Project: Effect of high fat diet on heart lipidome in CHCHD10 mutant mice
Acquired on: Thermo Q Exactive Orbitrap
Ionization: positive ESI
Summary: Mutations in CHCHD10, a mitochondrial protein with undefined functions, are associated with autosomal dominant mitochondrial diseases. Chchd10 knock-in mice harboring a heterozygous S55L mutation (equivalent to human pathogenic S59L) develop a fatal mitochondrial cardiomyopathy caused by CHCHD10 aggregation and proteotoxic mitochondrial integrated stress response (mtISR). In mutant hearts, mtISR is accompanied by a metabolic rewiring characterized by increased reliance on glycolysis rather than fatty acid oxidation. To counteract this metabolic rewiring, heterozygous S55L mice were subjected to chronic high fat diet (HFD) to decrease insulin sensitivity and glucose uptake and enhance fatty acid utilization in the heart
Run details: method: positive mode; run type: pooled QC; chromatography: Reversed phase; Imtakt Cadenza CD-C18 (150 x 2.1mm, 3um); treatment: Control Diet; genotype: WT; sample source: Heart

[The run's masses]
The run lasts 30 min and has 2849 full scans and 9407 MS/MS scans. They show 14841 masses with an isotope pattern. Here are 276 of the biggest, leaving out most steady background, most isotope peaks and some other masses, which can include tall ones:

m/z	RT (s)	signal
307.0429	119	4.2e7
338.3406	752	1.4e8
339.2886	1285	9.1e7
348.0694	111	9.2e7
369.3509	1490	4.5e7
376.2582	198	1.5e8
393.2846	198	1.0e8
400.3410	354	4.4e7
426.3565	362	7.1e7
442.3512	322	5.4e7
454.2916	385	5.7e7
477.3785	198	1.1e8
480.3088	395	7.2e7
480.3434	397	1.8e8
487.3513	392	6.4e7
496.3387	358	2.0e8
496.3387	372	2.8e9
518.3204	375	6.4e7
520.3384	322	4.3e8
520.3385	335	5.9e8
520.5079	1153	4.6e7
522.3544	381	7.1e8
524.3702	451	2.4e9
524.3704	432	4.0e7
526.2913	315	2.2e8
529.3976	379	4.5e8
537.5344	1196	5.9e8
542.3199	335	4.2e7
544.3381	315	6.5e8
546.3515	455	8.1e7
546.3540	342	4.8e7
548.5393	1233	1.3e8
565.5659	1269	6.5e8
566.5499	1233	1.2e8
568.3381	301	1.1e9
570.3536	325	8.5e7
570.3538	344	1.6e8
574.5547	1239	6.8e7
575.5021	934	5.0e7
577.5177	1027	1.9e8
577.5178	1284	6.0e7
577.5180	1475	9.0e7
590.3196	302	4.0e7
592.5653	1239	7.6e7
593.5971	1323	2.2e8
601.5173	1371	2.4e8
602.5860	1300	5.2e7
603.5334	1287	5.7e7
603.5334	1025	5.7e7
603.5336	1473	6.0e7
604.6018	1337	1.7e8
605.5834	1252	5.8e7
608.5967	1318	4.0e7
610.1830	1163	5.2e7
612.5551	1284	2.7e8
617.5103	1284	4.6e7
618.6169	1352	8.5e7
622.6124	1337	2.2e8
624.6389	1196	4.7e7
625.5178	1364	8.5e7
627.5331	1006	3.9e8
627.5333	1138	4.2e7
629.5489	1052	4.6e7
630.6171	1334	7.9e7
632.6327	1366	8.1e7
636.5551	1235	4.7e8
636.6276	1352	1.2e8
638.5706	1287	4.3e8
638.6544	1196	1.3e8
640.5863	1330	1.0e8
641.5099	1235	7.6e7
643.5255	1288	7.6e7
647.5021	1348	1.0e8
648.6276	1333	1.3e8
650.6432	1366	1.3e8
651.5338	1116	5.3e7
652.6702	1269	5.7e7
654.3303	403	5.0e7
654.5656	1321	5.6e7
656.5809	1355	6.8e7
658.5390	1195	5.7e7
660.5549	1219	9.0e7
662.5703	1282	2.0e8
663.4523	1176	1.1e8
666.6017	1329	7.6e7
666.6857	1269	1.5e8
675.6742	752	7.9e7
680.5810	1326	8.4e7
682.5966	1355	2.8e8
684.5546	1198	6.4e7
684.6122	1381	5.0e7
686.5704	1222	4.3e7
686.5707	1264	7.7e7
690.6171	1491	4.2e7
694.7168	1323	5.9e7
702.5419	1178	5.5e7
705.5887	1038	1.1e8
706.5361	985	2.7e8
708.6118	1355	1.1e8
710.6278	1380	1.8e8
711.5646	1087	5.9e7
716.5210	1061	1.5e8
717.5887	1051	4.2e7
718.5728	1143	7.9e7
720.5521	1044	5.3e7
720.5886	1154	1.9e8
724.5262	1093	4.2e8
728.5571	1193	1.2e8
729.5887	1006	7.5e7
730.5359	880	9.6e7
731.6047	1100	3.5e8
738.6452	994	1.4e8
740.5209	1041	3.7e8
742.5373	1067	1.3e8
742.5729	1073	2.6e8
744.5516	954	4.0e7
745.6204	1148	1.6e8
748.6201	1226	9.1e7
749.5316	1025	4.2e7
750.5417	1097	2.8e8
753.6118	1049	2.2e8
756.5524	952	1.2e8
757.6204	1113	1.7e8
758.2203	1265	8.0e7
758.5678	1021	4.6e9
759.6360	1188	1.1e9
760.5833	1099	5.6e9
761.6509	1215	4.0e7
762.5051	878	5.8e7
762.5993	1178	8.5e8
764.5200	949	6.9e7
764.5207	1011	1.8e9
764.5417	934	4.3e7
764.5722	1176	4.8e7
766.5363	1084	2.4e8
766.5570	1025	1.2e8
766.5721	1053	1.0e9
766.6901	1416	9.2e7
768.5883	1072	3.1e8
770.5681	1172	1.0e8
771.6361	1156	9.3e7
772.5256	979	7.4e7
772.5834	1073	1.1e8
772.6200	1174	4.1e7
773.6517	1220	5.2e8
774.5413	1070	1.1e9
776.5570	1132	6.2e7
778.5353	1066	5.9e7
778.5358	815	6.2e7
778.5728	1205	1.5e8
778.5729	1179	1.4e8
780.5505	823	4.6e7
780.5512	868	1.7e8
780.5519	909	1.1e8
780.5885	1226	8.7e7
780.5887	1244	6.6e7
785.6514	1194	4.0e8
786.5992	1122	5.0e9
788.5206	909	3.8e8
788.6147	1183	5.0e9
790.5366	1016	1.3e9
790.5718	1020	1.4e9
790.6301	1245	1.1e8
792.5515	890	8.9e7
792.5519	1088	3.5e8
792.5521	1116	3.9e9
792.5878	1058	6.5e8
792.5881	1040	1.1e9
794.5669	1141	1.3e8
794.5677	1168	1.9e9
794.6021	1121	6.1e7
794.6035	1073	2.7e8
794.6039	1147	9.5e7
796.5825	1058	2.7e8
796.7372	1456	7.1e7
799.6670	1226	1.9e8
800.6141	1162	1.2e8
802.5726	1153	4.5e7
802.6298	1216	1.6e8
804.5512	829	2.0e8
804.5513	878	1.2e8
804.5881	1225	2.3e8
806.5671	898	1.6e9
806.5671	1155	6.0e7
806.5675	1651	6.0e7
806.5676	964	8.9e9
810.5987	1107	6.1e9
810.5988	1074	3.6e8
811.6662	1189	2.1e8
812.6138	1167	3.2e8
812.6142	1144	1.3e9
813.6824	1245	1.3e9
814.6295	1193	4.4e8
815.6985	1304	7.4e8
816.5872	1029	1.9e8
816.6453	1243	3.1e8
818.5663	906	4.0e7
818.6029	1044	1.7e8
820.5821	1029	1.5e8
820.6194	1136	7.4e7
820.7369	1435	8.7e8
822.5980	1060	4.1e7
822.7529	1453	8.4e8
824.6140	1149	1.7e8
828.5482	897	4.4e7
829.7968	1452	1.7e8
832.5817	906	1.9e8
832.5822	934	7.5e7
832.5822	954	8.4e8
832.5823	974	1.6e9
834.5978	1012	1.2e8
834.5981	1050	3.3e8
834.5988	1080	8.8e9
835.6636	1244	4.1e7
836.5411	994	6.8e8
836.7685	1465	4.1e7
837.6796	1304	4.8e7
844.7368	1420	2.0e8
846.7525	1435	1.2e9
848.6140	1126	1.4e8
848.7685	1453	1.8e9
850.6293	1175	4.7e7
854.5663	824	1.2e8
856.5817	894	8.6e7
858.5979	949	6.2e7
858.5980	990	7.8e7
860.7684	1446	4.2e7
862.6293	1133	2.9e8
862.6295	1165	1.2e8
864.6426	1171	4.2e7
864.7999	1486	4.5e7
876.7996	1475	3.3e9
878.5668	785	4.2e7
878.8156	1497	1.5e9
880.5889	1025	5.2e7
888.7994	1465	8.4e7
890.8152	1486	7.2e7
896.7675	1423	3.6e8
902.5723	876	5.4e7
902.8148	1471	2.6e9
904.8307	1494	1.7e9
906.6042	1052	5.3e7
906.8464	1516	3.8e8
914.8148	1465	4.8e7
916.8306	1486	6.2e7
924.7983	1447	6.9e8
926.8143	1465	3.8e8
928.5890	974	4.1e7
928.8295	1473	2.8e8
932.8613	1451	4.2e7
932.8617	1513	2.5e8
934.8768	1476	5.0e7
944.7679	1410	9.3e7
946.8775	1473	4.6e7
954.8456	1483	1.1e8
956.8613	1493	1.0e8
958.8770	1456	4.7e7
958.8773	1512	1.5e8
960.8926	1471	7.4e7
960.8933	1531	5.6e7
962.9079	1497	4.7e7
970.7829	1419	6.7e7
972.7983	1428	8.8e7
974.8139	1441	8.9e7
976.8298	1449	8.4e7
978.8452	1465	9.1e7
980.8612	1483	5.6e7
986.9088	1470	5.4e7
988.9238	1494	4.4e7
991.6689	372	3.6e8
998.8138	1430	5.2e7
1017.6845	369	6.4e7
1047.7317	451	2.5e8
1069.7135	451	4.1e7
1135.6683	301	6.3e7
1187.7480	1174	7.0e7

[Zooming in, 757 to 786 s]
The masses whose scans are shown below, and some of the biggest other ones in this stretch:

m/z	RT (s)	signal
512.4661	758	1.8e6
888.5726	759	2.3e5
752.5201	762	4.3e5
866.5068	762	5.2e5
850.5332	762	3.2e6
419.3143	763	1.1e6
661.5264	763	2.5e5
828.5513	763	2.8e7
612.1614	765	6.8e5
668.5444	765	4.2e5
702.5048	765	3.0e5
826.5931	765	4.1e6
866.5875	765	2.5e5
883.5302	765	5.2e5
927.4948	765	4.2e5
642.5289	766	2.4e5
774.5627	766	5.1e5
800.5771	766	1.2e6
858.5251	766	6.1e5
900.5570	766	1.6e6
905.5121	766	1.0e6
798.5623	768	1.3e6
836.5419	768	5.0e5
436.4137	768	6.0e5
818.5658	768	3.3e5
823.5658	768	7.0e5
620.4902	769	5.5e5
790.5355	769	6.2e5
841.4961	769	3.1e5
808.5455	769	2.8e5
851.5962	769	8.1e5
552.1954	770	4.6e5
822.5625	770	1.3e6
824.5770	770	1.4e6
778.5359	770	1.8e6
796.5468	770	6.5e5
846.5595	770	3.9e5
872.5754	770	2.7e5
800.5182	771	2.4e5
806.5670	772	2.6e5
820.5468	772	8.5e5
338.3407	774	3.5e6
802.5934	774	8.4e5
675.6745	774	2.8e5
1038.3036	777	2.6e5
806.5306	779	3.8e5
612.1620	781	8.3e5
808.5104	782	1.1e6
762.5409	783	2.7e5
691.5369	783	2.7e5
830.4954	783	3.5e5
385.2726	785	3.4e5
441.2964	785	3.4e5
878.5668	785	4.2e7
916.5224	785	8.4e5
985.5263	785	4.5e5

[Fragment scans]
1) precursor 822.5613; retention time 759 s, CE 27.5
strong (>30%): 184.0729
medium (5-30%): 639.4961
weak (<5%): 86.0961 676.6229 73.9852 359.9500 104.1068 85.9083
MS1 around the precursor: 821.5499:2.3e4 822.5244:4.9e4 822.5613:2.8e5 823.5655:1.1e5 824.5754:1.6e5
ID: The ion is C44H82NNaO9P+. Class: Glycerophospholipids. This ion alone may not settle the call.

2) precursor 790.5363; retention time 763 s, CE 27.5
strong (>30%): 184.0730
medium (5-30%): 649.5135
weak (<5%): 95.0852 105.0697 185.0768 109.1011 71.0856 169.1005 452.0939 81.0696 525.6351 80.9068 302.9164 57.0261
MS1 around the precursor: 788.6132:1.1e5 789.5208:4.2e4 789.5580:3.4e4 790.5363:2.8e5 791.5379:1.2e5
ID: The ion is C45H77NO8P+. Class: Glycerophospholipids.
Peak formulas, by exact mass:
  95.0852 C7H11+

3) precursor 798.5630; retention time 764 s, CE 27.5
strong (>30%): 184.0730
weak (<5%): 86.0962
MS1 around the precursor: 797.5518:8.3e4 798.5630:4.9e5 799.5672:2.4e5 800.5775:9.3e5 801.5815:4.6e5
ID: [M+H]+ of PC 36:4;O, C44H80NO9P.

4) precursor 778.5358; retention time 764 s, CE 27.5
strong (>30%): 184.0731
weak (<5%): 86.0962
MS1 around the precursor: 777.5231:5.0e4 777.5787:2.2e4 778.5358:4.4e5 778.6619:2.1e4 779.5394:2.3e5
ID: C44H77NO8P+; most likely C44H76NO8P as [M+H]+. No structure assigned. Class: Glycerophospholipids.
Peak formulas, by exact mass:
  86.0962 C5H12N+

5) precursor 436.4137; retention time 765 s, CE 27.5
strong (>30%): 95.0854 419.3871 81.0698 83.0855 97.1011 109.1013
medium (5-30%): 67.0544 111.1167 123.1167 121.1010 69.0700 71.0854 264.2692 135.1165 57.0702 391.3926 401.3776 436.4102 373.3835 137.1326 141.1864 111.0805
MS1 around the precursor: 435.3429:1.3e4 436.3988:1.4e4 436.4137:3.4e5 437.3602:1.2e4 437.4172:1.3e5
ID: Tentative composition C28H54NO2+.
Peak formulas, by exact mass:
  436.4102 C28H54NO2+ (precursor)
  419.3871 C28H51O2+ (loss of NH3)
  401.3776 C28H49O+ (loss of H2O + NH3)
  391.3926 C27H51O+ (loss of CH3NO)
  373.3835 C27H49+ (loss of CH5NO2)
  264.2692 C18H34N+
  137.1326 C10H17+
  135.1165 C10H15+
  123.1167 C9H15+
  121.1010 C9H13+
  111.1167 C8H15+
  111.0805 C7H11O+
  109.1013 C8H13+
  97.1011 C7H13+
  95.0854 C7H11+
  83.0855 C6H11+
  81.0698 C6H9+
  71.0854 C5H11+
  69.0700 C5H9+
  67.0544 C5H7+
  57.0702 C4H9+

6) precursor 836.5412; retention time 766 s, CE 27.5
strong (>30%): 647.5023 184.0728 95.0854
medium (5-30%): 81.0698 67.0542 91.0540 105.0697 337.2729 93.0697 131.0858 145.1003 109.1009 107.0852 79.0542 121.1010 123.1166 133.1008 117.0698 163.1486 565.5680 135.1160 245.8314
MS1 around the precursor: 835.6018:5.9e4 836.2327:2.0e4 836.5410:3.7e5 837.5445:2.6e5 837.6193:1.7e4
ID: [M+NH4]+ of PG 40:8, C46H75O10P (rule-based lipid annotation).
Peak formulas, by exact mass:
  565.5680 C41H73+
  337.2729 C21H37O3+
  163.1486 C12H19+
  145.1003 C11H13+
  135.1160 C10H15+
  133.1008 C10H13+
  131.0858 C10H11+
  123.1166 C9H15+
  121.1010 C9H13+
  117.0698 C9H9+
  109.1009 C8H13+
  107.0852 C8H11+
  105.0697 C8H9+
  95.0854 C7H11+
  93.0697 C7H9+
  91.0540 C7H7+
  81.0698 C6H9+
  79.0542 C6H7+
  67.0542 C5H7+

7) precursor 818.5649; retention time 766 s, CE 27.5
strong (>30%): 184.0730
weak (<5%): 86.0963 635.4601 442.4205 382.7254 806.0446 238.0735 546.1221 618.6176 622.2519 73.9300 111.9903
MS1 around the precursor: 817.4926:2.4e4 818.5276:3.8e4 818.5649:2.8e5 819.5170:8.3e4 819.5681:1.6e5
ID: The ion is C47H81NO8P+. Class: Glycerophospholipids.
Peak formulas, by exact mass:
  86.0963 C5H12N+

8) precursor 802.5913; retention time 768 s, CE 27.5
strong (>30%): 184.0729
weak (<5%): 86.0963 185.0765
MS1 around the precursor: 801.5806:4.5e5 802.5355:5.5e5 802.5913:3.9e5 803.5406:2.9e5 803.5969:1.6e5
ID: [M+H]+ of PC 36:2;O, C44H84NO9P.

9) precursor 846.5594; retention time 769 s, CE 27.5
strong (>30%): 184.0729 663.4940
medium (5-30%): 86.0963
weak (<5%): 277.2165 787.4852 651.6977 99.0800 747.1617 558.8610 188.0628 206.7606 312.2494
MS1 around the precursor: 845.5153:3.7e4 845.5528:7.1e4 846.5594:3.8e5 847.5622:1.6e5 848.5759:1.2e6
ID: Elutes with scan 8, and the two masses fit one molecule, C44H84NO9P, as [M+H]+ there and [M+2Na-H]+ here. Without that clue: The ion is C46H82NNaO9P+. Class: Glycerophospholipids. This ion alone may not settle the call.
Peak formulas, by exact mass:
  787.4852 C43H73NaO9P+ (loss of C3H9N)
  277.2165 C18H29O2+
  86.0963 C5H12N+

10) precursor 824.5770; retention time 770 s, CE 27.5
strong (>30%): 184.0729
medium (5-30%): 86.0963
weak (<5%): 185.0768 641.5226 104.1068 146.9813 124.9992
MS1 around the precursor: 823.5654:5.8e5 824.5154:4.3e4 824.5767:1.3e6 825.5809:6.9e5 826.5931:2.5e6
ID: The ion is C44H84NNaO9P+. Class: Glycerophospholipids. This ion alone may not settle the call.
Peak formulas, by exact mass:
  86.0963 C5H12N+

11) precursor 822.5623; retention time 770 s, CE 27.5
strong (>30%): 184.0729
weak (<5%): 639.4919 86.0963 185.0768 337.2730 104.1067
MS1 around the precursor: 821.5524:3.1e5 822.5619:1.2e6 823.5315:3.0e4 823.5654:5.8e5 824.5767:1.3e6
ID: Probably PC 38:6;O, C46H80NO9P, as [M+H]+.

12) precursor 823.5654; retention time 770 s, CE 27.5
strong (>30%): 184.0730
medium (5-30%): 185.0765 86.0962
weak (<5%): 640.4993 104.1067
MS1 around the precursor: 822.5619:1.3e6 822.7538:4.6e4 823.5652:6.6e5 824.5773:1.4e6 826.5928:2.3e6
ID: Probably PC 38:6;O, C46H80NO9P, as [M+H]+. What was isolated is the M+1 isotope of that ion.

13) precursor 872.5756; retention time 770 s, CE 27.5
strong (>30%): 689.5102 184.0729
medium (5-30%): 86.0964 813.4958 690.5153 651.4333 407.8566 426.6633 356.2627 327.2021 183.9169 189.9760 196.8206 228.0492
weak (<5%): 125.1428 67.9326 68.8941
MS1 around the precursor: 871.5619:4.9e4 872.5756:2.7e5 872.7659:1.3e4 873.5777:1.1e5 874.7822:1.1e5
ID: Probably PC 40:6;O, C48H84NO9P, as [M+Na]+.
Peak formulas, by exact mass:
  228.0492 C9H10NO6+
  86.0964 C5H12N+

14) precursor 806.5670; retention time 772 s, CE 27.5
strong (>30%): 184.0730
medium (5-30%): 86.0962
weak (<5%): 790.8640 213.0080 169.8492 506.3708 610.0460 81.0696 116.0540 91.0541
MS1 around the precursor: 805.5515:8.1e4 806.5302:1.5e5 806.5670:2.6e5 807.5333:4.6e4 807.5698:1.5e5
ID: Fragments are those of a phosphatidylcholine. Mass fits PC 38:6, C46H80NO8P, as [M+H]+.
Peak formulas, by exact mass:
  86.0962 C5H12N+

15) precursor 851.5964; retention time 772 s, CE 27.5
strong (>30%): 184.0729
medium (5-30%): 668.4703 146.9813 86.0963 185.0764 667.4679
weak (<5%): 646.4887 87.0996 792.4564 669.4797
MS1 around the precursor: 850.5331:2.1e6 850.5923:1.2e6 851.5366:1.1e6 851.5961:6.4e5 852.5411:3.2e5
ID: Probably PC 40:6;O, C48H84NO9P, as [M+H]+. What was isolated is the M+1 isotope of that ion. The spectrum may be mixed.

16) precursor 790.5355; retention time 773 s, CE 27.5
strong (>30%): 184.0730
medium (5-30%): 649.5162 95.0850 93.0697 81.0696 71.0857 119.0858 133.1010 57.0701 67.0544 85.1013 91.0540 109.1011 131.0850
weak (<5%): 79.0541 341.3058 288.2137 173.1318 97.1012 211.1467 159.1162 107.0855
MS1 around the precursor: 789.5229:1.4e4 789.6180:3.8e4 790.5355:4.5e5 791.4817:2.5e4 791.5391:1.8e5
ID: The ion is C45H77NO8P+. Class: Glycerophospholipids.
Peak formulas, by exact mass:
  341.3058 C21H41O3+
  173.1318 C13H17+
  159.1162 C12H15+
  133.1010 C10H13+
  131.0850 C10H11+
  119.0858 C9H11+
  109.1011 C8H13+
  107.0855 C8H11+
  97.1012 C7H13+
  95.0850 C7H11+
  93.0697 C7H9+
  91.0540 C7H7+
  85.1013 C6H13+
  81.0696 C6H9+
  79.0541 C6H7+
  71.0857 C5H11+
  67.0544 C5H7+
  57.0701 C4H9+

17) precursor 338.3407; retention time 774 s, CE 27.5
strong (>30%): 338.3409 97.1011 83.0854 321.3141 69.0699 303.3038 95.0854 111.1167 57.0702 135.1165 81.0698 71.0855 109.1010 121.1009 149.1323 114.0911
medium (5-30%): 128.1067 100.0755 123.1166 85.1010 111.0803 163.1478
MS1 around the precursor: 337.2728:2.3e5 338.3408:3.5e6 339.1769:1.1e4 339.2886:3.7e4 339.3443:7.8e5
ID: Lipid FA 22:1 amide (C22H43NO, [M+H]+), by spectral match. (fatty acid amide).
Peak formulas, by exact mass:
  338.3409 C22H44NO+ (precursor)
  321.3141 C22H41O+ (loss of NH3)
  303.3038 C22H39+ (loss of H2O + NH3)
  163.1478 C12H19+
  149.1323 C11H17+
  135.1165 C10H15+
  128.1067 C7H14NO+
  123.1166 C9H15+
  121.1009 C9H13+
  114.0911 C6H12NO+
  111.1167 C8H15+
  111.0803 C7H11O+
  109.1010 C8H13+
  100.0755 C5H10NO+
  97.1011 C7H13+
  95.0854 C7H11+
  85.1010 C6H13+
  83.0854 C6H11+
  81.0698 C6H9+
  71.0855 C5H11+
  69.0699 C5H9+
  57.0702 C4H9+

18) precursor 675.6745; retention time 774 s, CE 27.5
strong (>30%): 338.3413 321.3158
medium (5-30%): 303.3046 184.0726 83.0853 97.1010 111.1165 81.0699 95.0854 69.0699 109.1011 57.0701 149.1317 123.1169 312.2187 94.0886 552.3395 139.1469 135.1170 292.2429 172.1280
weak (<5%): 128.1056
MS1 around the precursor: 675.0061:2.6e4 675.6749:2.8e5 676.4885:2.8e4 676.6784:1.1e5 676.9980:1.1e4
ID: The ion is C44H87N2O2+.
Peak formulas, by exact mass:
  338.3413 C22H44NO+
  321.3158 C22H41O+
  303.3046 C22H39+
  149.1317 C11H17+
  135.1170 C10H15+
  123.1169 C9H15+
  111.1165 C8H15+
  109.1011 C8H13+
  97.1010 C7H13+
  95.0854 C7H11+
  83.0853 C6H11+
  81.0699 C6H9+
  69.0699 C5H9+
  57.0701 C4H9+

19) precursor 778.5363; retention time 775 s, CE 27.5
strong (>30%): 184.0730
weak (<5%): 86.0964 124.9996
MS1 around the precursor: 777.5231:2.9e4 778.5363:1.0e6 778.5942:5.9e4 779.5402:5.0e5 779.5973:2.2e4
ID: C44H77NO8P+; most likely C44H76NO8P as [M+H]+. No structure assigned. Class: Glycerophospholipids.

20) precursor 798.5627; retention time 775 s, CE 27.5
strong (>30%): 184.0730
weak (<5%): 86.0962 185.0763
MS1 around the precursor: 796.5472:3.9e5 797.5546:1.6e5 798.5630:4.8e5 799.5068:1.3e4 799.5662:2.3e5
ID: [M+H]+ of PC 36:4;O, C44H80NO9P.

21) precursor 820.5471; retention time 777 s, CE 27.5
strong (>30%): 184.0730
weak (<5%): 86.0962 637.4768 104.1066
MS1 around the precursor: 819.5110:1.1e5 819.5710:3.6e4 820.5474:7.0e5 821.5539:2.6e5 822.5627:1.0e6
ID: The ion is C44H80NNaO9P+. Class: Glycerophospholipids. This ion alone may not settle the call.
Peak formulas, by exact mass:
  86.0962 C5H12N+

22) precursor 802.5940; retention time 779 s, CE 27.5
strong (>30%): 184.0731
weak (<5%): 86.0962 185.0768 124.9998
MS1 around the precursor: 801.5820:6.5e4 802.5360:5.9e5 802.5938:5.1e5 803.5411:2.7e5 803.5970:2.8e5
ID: [M+H]+ of PC 36:2;O, C44H84NO9P.
Peak formulas, by exact mass:
  86.0962 C5H12N+

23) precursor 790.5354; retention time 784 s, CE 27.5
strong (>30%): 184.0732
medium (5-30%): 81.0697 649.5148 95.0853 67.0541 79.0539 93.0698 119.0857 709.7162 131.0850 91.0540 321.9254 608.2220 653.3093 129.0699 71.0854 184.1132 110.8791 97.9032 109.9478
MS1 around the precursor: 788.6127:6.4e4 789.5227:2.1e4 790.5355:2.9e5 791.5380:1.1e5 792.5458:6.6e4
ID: The ion is C45H77NO8P+. Class: Glycerophospholipids.
Peak formulas, by exact mass:
  131.0850 C10H11+
  129.0699 C10H9+
  119.0857 C9H11+
  95.0853 C7H11+
  93.0698 C7H9+
  91.0540 C7H7+
  81.0697 C6H9+
  79.0539 C6H7+
  71.0854 C5H11+
  67.0541 C5H7+

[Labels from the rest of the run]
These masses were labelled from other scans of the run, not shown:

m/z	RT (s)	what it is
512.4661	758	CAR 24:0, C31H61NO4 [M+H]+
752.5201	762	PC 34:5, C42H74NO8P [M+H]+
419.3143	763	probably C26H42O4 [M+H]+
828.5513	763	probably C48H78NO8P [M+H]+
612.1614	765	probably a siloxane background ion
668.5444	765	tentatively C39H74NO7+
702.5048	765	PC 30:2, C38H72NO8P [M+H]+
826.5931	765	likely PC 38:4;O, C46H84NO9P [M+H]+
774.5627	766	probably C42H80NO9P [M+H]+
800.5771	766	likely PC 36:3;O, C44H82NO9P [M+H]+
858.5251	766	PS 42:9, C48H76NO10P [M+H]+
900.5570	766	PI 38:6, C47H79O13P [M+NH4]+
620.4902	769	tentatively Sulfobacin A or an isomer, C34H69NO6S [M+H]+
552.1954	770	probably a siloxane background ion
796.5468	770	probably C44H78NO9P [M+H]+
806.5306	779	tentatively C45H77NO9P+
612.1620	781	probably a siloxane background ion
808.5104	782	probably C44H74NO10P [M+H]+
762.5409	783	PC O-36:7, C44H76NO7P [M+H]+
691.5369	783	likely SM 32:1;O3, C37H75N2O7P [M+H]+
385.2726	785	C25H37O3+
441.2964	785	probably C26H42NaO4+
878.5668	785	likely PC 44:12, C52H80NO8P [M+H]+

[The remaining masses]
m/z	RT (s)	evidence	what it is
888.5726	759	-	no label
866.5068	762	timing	probably [M+K]+ of the molecule that gives 828.5513 (C48H78NO8P)
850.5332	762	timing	probably [M+Na]+ of the molecule that gives 828.5513 (C48H78NO8P)
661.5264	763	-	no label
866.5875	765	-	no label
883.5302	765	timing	probably [M+H]+ of the molecule that gives 900.5570 (PI 38:6)
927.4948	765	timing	probably [M+2Na-H]+ of the molecule that gives 900.5570 (PI 38:6)
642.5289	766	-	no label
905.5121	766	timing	probably [M+Na]+ of the molecule that gives 900.5570 (PI 38:6)
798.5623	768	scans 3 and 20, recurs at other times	PC 36:4;O, C44H80NO9P [M+H]+ (perhaps background, or a peak's tail)
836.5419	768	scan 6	PG 40:8 or its isomer BMP, C46H75O10P [M+NH4]+
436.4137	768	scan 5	tentatively C28H54NO2+
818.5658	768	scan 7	C47H81NO8P+
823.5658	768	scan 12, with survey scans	probably an isotope peak of 822.5625
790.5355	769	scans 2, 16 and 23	C45H77NO8P+
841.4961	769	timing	probably [M+Na]+ of the molecule that gives 836.5419 (PG 40:8 or its isomer BMP)
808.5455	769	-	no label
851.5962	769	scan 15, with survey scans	probably an isotope peak of 850.5922
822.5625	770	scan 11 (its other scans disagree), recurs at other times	likely PC 38:6;O, C46H80NO9P [M+H]+ (perhaps background, or a peak's tail)
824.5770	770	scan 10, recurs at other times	probably C44H84NNaO9P+ (perhaps background, or a peak's tail)
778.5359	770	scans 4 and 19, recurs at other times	probably C44H76NO8P [M+H]+ (perhaps background, or a peak's tail)
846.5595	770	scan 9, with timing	probably C46H82NNaO9P+, though it may just be [M+2Na-H]+ of the molecule that gives 802.5934 (PC 36:2;O)
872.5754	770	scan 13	likely PC 40:6;O, C48H84NO9P [M+Na]+
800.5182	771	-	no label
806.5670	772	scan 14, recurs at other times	PC 38:6, C46H80NO8P [M+H]+ (perhaps background, or a peak's tail)
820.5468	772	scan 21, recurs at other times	probably C44H80NNaO9P+ (perhaps background, or a peak's tail)
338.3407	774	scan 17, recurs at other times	putatively FA 22:1 amide, C22H43NO [M+H]+, usually a lab contaminant (perhaps background, or a peak's tail)
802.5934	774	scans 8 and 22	PC 36:2;O, C44H84NO9P [M+H]+
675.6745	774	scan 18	C44H87N2O2+
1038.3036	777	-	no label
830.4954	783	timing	probably [M+Na]+ of the molecule that gives 808.5104 (C44H74NO10P)
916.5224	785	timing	probably [M+K]+ of the molecule that gives 878.5668 (likely PC 44:12)
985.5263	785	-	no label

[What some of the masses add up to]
- At 763 s, 3 masses probably come from one molecule, C48H78NO8P: 828.5513 [M+H]+, 850.5332 [M+Na]+ and 866.5068 [M+K]+.
- At 766 s, 4 masses probably come from one molecule, PI 38:6 (C47H79O13P): 900.5570 [M+NH4]+, 883.5302 [M+H]+, 905.5121 [M+Na]+ and 927.4948 [M+2Na-H]+.
- At 768 s, 2 masses probably come from one molecule, PG 40:8 or its isomer BMP (C46H75O10P): 836.5419 [M+NH4]+ and 841.4961 [M+Na]+.
- At 782 s, 2 masses probably come from one molecule, C44H74NO10P: 808.5104 [M+H]+ and 830.4954 [M+Na]+.
- At 785 s, 2 masses probably come from one molecule, likely PC 44:12 (C52H80NO8P): 878.5668 [M+H]+ and 916.5224 [M+K]+.